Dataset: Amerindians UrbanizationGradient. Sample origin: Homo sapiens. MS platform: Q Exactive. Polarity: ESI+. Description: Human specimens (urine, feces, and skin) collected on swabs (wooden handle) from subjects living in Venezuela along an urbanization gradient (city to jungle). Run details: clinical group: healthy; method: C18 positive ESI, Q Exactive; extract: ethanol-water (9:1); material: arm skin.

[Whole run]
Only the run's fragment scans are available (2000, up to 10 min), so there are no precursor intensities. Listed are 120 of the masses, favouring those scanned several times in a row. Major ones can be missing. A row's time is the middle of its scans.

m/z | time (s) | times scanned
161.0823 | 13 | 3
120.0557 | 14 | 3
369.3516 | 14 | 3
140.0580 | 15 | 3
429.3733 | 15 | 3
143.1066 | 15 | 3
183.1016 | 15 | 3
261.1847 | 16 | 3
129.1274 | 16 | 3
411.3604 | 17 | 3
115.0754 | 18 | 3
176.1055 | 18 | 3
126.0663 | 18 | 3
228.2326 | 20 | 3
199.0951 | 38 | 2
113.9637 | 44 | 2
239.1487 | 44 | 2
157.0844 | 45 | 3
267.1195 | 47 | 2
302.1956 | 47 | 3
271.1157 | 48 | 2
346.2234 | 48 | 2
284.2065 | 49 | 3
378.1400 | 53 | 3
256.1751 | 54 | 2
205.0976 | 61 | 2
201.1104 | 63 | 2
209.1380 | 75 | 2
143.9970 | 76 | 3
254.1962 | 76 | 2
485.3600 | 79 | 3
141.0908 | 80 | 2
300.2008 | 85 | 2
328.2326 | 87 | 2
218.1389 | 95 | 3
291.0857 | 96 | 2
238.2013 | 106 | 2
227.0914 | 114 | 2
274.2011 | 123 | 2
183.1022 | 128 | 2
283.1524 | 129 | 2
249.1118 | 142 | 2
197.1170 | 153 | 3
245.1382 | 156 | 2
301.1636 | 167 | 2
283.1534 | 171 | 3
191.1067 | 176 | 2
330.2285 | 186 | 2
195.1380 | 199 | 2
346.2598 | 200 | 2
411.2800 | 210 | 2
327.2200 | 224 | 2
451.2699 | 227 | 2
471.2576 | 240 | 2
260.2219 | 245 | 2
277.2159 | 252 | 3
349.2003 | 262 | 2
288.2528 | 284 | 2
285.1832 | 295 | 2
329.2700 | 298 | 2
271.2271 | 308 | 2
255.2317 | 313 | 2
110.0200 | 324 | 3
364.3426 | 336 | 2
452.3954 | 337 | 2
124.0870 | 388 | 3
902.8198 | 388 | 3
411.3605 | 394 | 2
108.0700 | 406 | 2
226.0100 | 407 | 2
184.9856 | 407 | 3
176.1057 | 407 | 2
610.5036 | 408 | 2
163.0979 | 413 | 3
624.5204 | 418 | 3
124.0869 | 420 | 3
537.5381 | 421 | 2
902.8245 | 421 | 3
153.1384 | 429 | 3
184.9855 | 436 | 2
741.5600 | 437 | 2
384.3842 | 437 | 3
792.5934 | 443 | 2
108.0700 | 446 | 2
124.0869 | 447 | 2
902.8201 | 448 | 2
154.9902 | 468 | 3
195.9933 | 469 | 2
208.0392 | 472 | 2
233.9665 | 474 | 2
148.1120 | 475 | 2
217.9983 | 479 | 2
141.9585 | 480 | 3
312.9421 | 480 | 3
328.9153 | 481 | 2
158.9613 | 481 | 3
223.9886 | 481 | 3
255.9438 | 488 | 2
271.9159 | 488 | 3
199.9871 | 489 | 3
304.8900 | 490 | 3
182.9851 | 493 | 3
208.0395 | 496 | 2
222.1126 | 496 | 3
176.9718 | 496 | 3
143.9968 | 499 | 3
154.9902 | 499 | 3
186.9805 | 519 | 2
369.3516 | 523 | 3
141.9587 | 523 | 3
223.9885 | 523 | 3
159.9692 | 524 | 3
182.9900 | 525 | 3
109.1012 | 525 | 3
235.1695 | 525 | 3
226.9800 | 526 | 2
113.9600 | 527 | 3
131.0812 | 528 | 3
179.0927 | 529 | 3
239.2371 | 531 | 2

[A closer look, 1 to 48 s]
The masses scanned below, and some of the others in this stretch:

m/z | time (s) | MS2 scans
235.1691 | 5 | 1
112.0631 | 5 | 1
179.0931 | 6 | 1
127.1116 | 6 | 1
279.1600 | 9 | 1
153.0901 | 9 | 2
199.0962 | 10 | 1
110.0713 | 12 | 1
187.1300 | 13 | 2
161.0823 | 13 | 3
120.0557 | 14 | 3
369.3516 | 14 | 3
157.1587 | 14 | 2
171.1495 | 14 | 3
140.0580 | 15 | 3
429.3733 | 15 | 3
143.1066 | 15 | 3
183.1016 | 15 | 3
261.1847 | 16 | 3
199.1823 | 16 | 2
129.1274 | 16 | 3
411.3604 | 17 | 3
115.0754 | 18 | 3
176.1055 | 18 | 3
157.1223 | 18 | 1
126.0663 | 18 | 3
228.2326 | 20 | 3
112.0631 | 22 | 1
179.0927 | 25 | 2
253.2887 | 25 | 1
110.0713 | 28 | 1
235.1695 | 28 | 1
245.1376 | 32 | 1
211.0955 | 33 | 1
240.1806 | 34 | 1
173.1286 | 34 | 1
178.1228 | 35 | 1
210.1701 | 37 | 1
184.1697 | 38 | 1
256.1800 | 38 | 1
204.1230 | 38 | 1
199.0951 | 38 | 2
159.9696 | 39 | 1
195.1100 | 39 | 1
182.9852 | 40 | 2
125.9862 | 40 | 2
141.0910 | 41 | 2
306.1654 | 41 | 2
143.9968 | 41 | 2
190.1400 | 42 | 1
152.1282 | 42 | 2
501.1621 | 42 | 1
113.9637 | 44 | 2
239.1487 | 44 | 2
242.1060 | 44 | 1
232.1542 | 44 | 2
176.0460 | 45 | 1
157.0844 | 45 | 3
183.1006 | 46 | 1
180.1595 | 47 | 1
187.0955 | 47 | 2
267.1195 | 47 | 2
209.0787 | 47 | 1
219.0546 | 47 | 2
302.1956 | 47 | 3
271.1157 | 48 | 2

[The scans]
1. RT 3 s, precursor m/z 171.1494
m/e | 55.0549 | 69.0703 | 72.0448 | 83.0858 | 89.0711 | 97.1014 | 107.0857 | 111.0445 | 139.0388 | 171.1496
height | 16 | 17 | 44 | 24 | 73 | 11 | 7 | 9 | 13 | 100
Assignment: Tentatively 3-Cyclohexyl-1,1-dimethylurea, CN(C)C(=O)NC1CCCCC1 (C9H18N2O, [M+H]+). (p = 0.59).
Chance of each structure for C9H18N2O [M+H]+:
- 3-Cyclohexyl-1,1-dimethylurea, CN(C)C(=O)NC1CCCCC1 (0.59)
- none of these (0.41)

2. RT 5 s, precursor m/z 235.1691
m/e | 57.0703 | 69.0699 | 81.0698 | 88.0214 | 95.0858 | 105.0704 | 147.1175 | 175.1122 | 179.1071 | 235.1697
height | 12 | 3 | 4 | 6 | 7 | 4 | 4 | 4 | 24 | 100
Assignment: Mass differences fit C4H8 to 179.1071. Fragments: 179.1071 C11H15O2+, 147.1175 C11H15+, 95.0858 C7H11+, 57.0703 C4H9+. Likely 3,5-Ditert-butyl-4-hydroxybenzaldehyde, CC(C)(C)c1cc(C=O)cc(C(C)(C)C)c1O or a close isomer (C15H22O2, [M+H]+). (p = 0.79).
Chance of each structure for C15H22O2 [M+H]+:
- 3,5-Ditert-butyl-4-hydroxybenzaldehyde, CC(C)(C)c1cc(C=O)cc(C(C)(C)C)c1O (0.48)
- 3,5-Di-tert-butylsalicylaldehyde, CC(C)(C)c1cc(C=O)c(O)c(C(C)(C)C)c1 (0.09)
- none of these (0.43)

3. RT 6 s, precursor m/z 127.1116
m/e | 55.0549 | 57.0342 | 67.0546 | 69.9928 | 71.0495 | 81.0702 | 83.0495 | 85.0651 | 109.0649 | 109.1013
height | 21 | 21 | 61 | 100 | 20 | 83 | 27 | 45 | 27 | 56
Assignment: Mass differences fit H2O to 109.1013, C3H6 to 85.0651, C2H6O to 81.0702, C4H8 to 71.0495. Likely formula C8H14O ([M+H]+, ion C8H15O+). (p = 0.93)

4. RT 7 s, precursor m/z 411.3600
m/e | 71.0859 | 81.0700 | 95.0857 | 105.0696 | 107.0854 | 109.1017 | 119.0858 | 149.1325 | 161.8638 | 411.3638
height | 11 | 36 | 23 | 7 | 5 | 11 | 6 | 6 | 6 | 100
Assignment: Likely formula C29H46O ([M+H]+, ion C29H47O+). A better scan would help confirm this. (p = 0.81).
Chance of each structure for C29H46O [M+H]+:
- 4,4-Dimethylcholesta-8,14,24-trienol, CC(C)=CCCC(C)C1CC=C2C3=C(CCC21C)C1(C)CCC(O)C(C)(C)C1CC3 (0.43)
- Calysterol, CC(C)C1=C(CC(C)C2CCC3C4CC=C5CC(O)CCC5(C)C4CCC23C)C1C (0.10)
- C=C1C(=O)CC2CCC3(C)C4CCC5(C)C(C(C)CCCC(C)C)CCC5C4CC123 (0.05)
- CC1=C(C(C)C)C1CC(C)C1CCC2C3CC=C4CC(O)CCC4(C)C3CCC12C (0.05)
- CC(CC1=CCCCCC1)C1CCC2C3CC=C4CC(O)CCC4(C)C3CCC12C (0.03)
- none of these (0.34)

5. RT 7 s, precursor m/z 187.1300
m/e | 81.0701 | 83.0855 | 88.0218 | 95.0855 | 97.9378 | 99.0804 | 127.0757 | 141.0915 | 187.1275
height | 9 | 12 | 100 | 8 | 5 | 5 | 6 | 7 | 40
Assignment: Small ions: 141.0915 C8H13O2+, 127.0757 C7H11O2+. Formula: undetermined. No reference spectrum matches.

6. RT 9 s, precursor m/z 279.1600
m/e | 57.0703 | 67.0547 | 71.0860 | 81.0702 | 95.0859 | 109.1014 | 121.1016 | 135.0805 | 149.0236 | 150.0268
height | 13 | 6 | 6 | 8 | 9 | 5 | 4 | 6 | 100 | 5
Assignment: Fragment formulas: 149.0236 C8H5O3+, 95.0859 C7H11+, 81.0702 C6H9+, 71.0860 C5H11+, 67.0547 C5H7+, 57.0703 C4H9+. Likely formula C16H22O4 ([M+H]+, ion C16H23O4+). (p = 0.98)

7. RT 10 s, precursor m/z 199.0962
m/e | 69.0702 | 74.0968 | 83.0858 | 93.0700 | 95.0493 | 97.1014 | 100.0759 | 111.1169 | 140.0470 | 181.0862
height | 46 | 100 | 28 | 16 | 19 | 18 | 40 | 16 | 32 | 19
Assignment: Mass differences fit H2O to 181.0862. Likely formula C10H14O4 ([M+H]+, ion C10H15O4+). (p = 0.92)

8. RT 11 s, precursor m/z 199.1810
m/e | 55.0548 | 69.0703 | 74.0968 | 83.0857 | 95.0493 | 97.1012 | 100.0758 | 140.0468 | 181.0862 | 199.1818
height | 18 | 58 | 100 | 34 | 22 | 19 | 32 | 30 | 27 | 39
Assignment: Likely formula C11H22N2O ([M+H]+, ion C11H23N2O+). (p = 0.78)

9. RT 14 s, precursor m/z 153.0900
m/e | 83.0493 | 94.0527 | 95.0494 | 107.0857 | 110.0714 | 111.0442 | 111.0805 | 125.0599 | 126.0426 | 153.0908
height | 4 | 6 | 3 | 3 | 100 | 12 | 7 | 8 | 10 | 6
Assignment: Mass differences fit C3H6 to 111.0442. Fragments: 125.0599 C7H9O2+, 111.0805 C7H11O+, 111.0442 C6H7O2+. Likely formula C9H12O2 ([M+H]+, ion C9H13O2+).

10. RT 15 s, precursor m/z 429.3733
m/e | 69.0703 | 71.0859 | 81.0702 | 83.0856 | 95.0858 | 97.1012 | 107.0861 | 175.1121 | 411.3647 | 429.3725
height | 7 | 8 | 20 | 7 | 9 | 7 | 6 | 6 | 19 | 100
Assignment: Mass differences fit H2O to 411.3647. [M+H]+ of C29H48O2; a weak lead is CCC(CCC(C)C1CCC2C3C(=O)C=C4CC(O)CCC4(C)C3CCC12C)C(C)C or something close to it. (p = 0.50).
Chance of each structure for C29H48O2 [M+H]+:
- CCC(CCC(C)C1CCC2C3C(=O)C=C4CC(O)CCC4(C)C3CCC12C)C(C)C (0.27)
- Stigmastane-3,6-dione, CCC(CCC(C)C1CCC2C3CC(=O)C4CC(=O)CCC4(C)C3CCC12C)C(C)C (0.08)
- CCC(CCC(C)C1CCC2C3C(C=O)=C4CC(O)CCC4(C)C3CCC12C)C(C)C (0.04)
- CCC(CCC(C)C1CCC2C3C(=O)C(=O)C4CCCCC4(C)C3CCC12C)C(C)C (0.03)
- none of these (0.58)

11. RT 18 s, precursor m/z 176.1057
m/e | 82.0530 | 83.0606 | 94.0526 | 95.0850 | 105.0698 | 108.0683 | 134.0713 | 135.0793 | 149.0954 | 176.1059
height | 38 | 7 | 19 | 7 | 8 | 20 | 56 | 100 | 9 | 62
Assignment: Best ion formula, uncertain: C9H15NNaO+. Another ion of the same compound would help confirm this.

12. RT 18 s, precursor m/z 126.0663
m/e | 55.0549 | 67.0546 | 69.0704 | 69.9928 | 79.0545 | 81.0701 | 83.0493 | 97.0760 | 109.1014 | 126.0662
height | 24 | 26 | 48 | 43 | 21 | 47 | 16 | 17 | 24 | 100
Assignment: Ion formula C5H8N3O+; adduct and structure open. A better scan would help confirm this.

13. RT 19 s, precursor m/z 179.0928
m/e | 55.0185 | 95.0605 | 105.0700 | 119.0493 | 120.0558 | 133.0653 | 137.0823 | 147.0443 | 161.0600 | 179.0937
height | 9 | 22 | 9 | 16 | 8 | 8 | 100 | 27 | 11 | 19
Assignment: Mass differences fit C2H2O to 137.0823. Likely formula C8H10N4O ([M+H]+, ion C8H11N4O+). A better scan would help confirm this. (p = 0.77)

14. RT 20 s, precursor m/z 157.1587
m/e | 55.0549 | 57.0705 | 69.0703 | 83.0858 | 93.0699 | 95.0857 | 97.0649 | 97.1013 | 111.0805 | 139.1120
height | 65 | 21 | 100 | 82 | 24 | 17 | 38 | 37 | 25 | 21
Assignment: Likely formula C10H20O ([M+H]+, ion C10H21O+). (p = 1.00)

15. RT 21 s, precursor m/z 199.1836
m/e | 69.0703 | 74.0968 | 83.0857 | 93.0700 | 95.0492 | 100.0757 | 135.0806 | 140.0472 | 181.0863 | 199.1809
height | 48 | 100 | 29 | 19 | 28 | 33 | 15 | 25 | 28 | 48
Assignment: Formula: undetermined. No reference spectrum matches.

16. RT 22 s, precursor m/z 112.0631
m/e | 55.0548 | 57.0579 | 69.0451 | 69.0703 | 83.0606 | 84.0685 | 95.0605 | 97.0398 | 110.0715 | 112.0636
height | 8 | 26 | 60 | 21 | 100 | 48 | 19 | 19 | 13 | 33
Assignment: Mass differences fit CO to 84.0685. Small ions: 97.0398 C4H5N2O+, 95.0605 C5H7N2+, 83.0606 C4H7N2+, 69.0451 C3H5N2+, 55.0548 C4H7+. Formula: undetermined. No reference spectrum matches.

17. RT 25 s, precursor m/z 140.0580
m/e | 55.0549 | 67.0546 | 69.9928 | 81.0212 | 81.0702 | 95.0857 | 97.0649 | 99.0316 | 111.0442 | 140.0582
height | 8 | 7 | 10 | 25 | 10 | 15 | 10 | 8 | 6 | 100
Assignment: Small ions: 67.0546 C5H7+. Formula: undetermined. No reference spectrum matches.

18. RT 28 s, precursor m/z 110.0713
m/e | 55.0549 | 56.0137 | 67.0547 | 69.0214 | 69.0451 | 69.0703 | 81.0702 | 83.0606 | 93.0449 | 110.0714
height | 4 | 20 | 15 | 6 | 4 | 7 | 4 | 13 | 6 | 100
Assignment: Mass differences fit NH3 to 93.0449, HCN to 83.0606. Likely formula C5H7N3 ([M+H]+, ion C5H8N3+).

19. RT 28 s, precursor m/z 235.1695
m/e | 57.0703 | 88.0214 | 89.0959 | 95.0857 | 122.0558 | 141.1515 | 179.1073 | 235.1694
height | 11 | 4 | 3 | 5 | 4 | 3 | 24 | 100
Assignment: Mass differences fit C4H8 to 179.1073. [M+H]+ of C15H22O2; a weak lead is 3,5-Ditert-butyl-4-hydroxybenzaldehyde, CC(C)(C)c1cc(C=O)cc(C(C)(C)C)c1O or something close to it. (p = 0.56).
Chance of each structure for C15H22O2 [M+H]+:
- 3,5-Ditert-butyl-4-hydroxybenzaldehyde, CC(C)(C)c1cc(C=O)cc(C(C)(C)C)c1O (0.42)
- 3,5-Di-tert-butylsalicylaldehyde, CC(C)(C)c1cc(C=O)c(O)c(C(C)(C)C)c1 (0.06)
- none of these (0.52)

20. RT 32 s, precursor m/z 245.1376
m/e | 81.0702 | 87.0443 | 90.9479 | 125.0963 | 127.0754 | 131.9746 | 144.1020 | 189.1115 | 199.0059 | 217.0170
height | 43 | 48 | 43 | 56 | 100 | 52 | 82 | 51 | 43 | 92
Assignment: Small ions: 87.0443 C4H7O2+, 81.0702 C6H9+. Formula: undetermined. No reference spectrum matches.

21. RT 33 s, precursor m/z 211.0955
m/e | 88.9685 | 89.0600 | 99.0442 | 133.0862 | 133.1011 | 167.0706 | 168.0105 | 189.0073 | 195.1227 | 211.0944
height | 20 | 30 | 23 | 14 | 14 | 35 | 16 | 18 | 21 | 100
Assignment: Best ion formula, uncertain: C9H16NaO4+.

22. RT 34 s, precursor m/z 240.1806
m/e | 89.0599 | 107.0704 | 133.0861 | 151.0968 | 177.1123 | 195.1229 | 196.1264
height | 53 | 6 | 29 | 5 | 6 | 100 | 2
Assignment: Mass differences fit C2H7N to 195.1229. Assigned ions: 195.1229 C8H19O5+, 89.0599 C4H9O2+. Likely 3,6,9,12-Tetraoxatetradecan-1-ol, CCOCCOCCOCCOCCO (C10H22O5, [M+NH4]+). (p = 0.73).
Chance of each structure for C10H22O5 [M+NH4]+:
- 3,6,9,12-Tetraoxatetradecan-1-ol, CCOCCOCCOCCOCCO (0.73)
- none of these (0.27)

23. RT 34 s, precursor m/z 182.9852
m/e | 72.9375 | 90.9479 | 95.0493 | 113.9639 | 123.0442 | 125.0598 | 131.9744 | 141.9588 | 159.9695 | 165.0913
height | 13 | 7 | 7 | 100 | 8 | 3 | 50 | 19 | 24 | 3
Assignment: Reads as inorganic or metal-containing ion. (p = 0.80)

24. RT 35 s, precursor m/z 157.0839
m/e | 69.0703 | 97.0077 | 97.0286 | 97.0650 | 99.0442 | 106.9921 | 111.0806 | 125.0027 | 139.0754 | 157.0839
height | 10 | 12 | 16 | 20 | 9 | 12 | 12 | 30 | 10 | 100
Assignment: Best ion formula, uncertain: C6H14NaO3+.

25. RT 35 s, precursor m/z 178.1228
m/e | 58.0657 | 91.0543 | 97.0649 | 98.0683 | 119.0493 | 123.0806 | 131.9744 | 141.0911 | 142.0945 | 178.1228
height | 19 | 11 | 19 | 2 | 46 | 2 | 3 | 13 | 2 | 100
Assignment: Mass differences fit C3H9N to 119.0493. Tentatively trimethyl(phenacyl)azanium, C[N+](C)(C)CC(=O)c1ccccc1 (C11H16NO, [M]+). (p = 0.69).
Chance of each structure for C11H16NO [M]+:
- trimethyl(phenacyl)azanium, C[N+](C)(C)CC(=O)c1ccccc1 (0.69)
- none of these (0.31)

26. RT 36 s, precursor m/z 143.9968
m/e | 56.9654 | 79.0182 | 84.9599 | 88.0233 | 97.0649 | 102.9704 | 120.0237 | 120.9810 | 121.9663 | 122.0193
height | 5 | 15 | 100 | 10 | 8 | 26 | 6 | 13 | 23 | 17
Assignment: Reads as inorganic or metal-containing ion. (p = 0.80)

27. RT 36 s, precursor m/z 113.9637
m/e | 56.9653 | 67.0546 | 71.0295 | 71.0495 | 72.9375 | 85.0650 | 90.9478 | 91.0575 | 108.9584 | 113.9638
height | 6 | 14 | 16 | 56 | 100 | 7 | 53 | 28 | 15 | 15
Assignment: Formula: undetermined. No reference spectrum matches.

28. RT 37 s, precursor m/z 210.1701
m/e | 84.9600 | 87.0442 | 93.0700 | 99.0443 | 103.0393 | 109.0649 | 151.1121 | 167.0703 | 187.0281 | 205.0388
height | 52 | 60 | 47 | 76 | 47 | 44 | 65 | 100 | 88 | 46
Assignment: Best ion formula, uncertain: C9H24NO4+. This spectrum alone may not be enough to confirm it.

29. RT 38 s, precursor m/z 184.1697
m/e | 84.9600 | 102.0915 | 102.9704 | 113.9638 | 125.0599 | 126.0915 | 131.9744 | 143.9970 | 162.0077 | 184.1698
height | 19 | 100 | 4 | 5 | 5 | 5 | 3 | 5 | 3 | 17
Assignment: Likely formula C11H21NO ([M+H]+, ion C11H22NO+). (p = 0.72)

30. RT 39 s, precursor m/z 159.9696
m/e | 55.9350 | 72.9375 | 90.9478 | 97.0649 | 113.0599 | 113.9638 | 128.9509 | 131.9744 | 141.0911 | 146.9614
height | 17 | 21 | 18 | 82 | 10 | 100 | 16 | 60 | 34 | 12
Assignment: Reads as inorganic or metal-containing ion. (p = 0.80)

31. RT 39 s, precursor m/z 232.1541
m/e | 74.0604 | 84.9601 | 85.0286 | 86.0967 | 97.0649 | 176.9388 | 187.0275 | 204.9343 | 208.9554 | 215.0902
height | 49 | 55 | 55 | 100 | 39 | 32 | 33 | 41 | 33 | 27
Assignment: Mass differences fit C6H10O4 to 86.0967. Assigned ions: 86.0967 C5H12N+, 85.0286 C4H5O2+. Best ion formula, uncertain: C11H22NO4+.

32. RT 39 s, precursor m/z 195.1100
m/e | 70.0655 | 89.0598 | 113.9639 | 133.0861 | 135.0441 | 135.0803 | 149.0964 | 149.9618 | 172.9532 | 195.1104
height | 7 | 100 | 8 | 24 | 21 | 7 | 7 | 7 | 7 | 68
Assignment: Best ion formula, uncertain: C8H16N2NaO2+. Another ion of the same compound would help confirm this. (p = 0.55)

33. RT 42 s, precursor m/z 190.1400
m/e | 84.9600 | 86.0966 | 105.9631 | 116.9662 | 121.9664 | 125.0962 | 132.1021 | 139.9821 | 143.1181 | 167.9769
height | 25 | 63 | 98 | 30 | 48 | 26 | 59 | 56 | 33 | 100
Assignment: Formula: undetermined. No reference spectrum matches.

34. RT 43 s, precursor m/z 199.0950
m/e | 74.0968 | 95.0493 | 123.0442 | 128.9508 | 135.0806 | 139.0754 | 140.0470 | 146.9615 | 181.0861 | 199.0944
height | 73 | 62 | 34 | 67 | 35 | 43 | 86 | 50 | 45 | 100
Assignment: Formula: undetermined. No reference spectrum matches.

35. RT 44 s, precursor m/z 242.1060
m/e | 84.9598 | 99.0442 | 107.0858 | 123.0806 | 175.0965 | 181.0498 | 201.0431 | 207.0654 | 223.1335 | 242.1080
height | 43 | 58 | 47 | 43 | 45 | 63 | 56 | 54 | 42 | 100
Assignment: Small ions: 107.0858 C8H11+. Formula: undetermined. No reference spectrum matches.

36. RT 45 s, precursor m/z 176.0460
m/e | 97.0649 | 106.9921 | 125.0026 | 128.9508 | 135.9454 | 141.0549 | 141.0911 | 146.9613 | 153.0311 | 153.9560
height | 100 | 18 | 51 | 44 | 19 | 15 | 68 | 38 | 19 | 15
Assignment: Small ions: 141.0549 C7H9O3+. Formula: undetermined. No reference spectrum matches.

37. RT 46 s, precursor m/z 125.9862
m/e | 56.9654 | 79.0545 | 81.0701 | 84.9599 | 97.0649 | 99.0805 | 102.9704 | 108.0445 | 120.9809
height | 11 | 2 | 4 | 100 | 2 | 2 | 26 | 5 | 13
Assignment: Probably not a sample metabolite as such: calcium adduct ion, CaC3H4NO2+. (p = 0.65)

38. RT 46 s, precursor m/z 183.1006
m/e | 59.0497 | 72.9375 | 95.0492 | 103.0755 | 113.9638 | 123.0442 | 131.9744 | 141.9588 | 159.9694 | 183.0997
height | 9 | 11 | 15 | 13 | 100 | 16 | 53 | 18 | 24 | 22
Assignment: Best ion formula, uncertain: C10H15O3+. A better scan would help confirm this. Some main peaks are unassigned, so the spectrum may be mixed.

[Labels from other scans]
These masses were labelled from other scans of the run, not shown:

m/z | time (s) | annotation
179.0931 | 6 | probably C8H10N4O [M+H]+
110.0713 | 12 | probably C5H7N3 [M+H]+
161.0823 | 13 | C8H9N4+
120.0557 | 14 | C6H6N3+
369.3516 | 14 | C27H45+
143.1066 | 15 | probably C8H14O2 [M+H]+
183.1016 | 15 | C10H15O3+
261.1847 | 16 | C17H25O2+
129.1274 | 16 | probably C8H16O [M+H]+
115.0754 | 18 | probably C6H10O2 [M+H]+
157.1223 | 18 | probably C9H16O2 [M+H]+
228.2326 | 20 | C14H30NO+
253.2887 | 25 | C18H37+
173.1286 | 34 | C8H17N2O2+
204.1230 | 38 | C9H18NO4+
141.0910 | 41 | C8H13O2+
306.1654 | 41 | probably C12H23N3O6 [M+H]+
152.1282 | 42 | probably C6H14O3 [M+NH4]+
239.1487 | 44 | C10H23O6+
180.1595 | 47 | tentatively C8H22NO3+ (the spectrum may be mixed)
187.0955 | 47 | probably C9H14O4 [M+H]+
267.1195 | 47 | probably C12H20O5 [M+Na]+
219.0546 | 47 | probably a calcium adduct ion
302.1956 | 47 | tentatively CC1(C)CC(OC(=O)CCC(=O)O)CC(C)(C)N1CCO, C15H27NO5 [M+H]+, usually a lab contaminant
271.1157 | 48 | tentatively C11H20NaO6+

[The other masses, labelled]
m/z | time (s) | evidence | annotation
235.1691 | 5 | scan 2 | likely 3,5-Ditert-butyl-4-hydroxybenzaldehyde or an isomer, C15H22O2 [M+H]+, usually a lab contaminant
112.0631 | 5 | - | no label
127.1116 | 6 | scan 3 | probably C8H14O [M+H]+
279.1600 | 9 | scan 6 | probably C16H22O4 [M+H]+
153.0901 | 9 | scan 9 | probably C9H12O2 [M+H]+
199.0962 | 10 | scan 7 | probably C10H14O4 [M+H]+
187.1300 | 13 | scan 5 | no label
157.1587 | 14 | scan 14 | probably C10H20O [M+H]+
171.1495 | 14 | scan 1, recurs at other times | tentatively 3-Cyclohexyl-1,1-dimethylurea, C9H18N2O [M+H]+ (perhaps background, or a peak's tail)
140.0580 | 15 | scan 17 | no label
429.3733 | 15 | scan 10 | tentatively CCC(CCC(C)C1CCC2C3C(=O)C=C4CC(O)CCC4(C)C3CCC12C)C(C)C or an isomer, C29H48O2 [M+H]+
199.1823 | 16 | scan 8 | probably C11H22N2O [M+H]+
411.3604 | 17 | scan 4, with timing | probably [M+H-H2O]+ of the molecule that gives 429.3733 (C29H48O2)
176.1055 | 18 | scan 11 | tentatively C9H15NNaO+
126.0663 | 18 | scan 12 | probably C5H8N3O+
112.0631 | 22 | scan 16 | no label
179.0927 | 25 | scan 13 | probably C8H10N4O [M+H]+
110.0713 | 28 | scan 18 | probably C5H7N3 [M+H]+
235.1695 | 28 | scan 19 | tentatively 3,5-Ditert-butyl-4-hydroxybenzaldehyde or an isomer, C15H22O2 [M+H]+, usually a lab contaminant
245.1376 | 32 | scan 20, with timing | probably [M+Na]+ of the molecule that gives 240.1806 (likely 3,6,9,12-Tetraoxatetradecan-1-ol), usually a lab contaminant
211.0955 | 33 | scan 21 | tentatively C9H16NaO4+
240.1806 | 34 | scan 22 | likely 3,6,9,12-Tetraoxatetradecan-1-ol, C10H22O5 [M+NH4]+, usually a lab contaminant
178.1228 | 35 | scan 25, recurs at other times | tentatively trimethyl(phenacyl)azanium, C11H16NO [M]+ (perhaps background, or a peak's tail)
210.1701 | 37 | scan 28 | tentatively C9H24NO4+
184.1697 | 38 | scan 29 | probably C11H21NO [M+H]+
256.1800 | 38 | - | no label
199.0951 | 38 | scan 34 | no label
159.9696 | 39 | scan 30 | probably an inorganic or metal-containing ion
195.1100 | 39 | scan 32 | tentatively C8H16N2NaO2+
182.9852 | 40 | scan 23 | probably an inorganic or metal-containing ion
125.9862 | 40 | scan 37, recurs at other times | probably a calcium adduct ion (perhaps background, or a peak's tail)
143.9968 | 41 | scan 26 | probably an inorganic or metal-containing ion
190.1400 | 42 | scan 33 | no label
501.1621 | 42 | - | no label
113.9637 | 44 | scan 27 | no label
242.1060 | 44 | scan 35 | no label
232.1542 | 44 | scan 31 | tentatively C11H22NO4+
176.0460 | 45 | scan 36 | no label
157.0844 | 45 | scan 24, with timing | probably [M+Na]+ of the molecule that gives 152.1282 (C6H14O3)
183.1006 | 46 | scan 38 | tentatively C10H15O3+ (the spectrum may be mixed)
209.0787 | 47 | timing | probably [M+Na]+ of the molecule that gives 187.0955 (C9H14O4)

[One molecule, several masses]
- At 15 s, 2 masses probably come from one molecule, tentatively CCC(CCC(C)C1CCC2C3C(=O)C=C4CC(O)CCC4(C)C3CCC12C)C(C)C or an isomer (C29H48O2): 429.3733 [M+H]+ and 411.3604 [M+H-H2O]+.
- At 34 s, 2 masses probably come from one molecule, likely 3,6,9,12-Tetraoxatetradecan-1-ol (C10H22O5), usually a lab contaminant: 240.1806 [M+NH4]+ and 245.1376 [M+Na]+.
- At 42 s, 2 masses probably come from one molecule, C6H14O3: 152.1282 [M+NH4]+ and 157.0844 [M+Na]+.
- At 47 s, 2 masses probably come from one molecule, C9H14O4: 187.0955 [M+H]+ and 209.0787 [M+Na]+.